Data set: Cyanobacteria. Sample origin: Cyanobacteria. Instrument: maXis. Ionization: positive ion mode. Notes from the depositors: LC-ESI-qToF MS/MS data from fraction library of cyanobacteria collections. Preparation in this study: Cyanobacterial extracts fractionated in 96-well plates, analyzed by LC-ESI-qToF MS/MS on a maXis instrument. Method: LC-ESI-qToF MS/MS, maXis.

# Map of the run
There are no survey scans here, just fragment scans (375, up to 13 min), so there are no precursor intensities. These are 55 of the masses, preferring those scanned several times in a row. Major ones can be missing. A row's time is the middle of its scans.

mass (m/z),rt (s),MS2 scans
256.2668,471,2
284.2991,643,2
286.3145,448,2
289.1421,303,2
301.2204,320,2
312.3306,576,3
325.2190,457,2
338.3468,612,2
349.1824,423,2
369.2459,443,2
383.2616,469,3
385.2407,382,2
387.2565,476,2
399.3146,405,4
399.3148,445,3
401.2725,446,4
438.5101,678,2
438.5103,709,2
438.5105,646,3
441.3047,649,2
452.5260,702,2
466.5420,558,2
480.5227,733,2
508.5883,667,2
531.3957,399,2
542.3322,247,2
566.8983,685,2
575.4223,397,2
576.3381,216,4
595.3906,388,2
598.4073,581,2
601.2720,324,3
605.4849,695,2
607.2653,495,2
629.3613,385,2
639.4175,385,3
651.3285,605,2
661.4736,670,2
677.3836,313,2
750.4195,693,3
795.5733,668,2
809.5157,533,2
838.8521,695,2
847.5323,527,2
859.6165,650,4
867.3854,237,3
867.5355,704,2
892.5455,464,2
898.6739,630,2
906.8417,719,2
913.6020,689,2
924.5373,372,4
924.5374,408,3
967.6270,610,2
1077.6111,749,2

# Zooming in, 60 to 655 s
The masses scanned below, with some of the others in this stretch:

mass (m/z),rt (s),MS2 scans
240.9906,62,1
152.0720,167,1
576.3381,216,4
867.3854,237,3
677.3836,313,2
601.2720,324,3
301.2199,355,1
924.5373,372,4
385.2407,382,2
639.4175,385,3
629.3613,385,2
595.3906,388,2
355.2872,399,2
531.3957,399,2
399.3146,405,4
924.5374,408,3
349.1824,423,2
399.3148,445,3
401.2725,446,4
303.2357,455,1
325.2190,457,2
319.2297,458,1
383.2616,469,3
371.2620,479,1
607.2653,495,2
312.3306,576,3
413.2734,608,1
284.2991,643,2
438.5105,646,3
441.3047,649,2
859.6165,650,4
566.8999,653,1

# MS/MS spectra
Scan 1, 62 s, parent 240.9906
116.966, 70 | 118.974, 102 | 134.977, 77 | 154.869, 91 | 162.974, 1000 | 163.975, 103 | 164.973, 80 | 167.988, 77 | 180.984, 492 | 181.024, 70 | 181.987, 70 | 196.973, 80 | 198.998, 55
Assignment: Likely inorganic or metal-containing ion.

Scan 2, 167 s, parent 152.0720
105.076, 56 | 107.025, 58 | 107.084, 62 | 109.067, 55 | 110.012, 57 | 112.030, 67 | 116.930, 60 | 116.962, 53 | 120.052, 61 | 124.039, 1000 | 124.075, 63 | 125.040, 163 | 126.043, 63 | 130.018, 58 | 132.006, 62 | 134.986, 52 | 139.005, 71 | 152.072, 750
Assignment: Best ion formula, uncertain: C8H10NO2+.
Annotated peaks: 124.039 C6H6NO2+ loss of C2H4; 124.075 C7H10NO+ loss of CO; 152.072 C8H10NO2+ (precursor)
Ranked candidates for C8H9NO2 [M+H]+: 0.07 (5-ethoxy-2-methylpyrrol-3-ylidene)methanone, CCOC1=CC(=C=O)C(C)=N1; 0.06 C1=CC2=NOC3(CC3)C2CO1; 0.87 not listed

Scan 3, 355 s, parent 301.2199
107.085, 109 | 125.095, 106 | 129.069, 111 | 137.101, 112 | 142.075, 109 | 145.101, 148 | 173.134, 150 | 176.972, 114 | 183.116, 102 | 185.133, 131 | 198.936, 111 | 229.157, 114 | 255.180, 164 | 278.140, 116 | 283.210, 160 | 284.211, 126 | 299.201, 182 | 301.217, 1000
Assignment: Best ion formula, uncertain: C20H29O2+. A better scan would help confirm this.

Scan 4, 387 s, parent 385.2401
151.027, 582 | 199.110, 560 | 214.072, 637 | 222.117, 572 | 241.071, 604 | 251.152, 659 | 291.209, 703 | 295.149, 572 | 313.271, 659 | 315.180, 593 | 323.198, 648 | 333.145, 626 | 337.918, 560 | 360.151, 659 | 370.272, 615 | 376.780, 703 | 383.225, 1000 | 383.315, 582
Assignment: Best ion formula, uncertain: C24H33O4+. A better scan would help confirm this.

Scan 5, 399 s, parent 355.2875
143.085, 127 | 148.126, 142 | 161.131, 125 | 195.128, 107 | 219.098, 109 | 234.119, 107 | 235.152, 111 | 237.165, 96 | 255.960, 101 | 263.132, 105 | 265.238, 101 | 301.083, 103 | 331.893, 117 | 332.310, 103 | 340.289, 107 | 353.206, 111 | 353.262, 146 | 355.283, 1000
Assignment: Best ion formula, uncertain: C21H39O4+. A better scan would help confirm this.

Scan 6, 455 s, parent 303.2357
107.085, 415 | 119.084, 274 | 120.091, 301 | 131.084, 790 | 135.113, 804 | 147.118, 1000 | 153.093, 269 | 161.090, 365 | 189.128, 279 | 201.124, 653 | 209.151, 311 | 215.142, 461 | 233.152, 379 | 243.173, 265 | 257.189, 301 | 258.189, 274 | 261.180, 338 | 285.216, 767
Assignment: Best ion formula, uncertain: C20H31O2+. A better scan would help confirm this.

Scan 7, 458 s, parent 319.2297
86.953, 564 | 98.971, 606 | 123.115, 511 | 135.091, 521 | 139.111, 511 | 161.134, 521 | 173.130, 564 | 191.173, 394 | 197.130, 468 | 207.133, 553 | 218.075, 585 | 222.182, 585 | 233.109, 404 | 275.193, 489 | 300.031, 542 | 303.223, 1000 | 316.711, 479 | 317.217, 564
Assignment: Best ion formula, uncertain: C20H31O3+. A better scan would help confirm this.

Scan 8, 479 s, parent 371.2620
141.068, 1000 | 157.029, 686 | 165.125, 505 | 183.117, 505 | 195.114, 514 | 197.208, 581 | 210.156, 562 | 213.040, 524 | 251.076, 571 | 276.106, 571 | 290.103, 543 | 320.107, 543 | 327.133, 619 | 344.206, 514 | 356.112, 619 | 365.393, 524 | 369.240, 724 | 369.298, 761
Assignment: Best ion formula, uncertain: C24H35O3+. A better scan would help confirm this.

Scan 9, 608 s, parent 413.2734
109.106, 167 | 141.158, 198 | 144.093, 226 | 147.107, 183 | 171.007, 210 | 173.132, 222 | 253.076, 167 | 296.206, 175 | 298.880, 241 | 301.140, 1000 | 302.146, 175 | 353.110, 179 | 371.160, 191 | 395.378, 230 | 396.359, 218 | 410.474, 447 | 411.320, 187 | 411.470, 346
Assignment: Best ion formula, uncertain: C26H37O4+. Possibly formed in the source.

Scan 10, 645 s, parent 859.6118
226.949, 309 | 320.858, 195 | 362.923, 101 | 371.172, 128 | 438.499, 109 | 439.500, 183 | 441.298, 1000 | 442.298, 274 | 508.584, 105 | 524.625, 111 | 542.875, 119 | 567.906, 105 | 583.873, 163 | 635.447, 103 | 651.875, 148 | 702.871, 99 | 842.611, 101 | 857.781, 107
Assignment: The ion is C52H84NaO8+. A better scan would help confirm this. Some main peaks are unassigned, so the spectrum may be mixed.

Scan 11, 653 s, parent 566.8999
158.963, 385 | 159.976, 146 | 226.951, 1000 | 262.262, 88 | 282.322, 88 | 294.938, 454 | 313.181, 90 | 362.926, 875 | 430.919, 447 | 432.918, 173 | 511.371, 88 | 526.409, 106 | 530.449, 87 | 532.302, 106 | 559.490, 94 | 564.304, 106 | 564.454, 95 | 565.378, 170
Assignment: Likely inorganic or metal-containing ion. A better scan would help confirm this.

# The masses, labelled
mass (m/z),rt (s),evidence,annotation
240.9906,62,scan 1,probably an inorganic or metal-containing ion
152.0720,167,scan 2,tentatively C8H10NO2+
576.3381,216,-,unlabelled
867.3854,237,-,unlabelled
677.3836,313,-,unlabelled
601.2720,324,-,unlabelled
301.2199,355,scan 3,tentatively C20H29O2+
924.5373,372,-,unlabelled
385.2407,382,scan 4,tentatively C24H33O4+
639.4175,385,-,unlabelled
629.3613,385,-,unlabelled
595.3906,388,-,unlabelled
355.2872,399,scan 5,tentatively C21H39O4+
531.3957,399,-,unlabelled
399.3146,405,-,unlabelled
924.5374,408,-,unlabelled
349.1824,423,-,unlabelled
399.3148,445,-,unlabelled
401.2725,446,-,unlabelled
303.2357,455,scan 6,tentatively C20H31O2+
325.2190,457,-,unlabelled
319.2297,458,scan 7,tentatively C20H31O3+
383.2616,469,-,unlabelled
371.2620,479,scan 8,tentatively C24H35O3+
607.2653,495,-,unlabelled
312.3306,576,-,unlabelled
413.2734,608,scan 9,tentatively C26H37O4+
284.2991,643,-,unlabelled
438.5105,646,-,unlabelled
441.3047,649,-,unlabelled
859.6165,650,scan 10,probably C52H84NaO8+ (the spectrum may be mixed)
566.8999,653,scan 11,probably an inorganic or metal-containing ion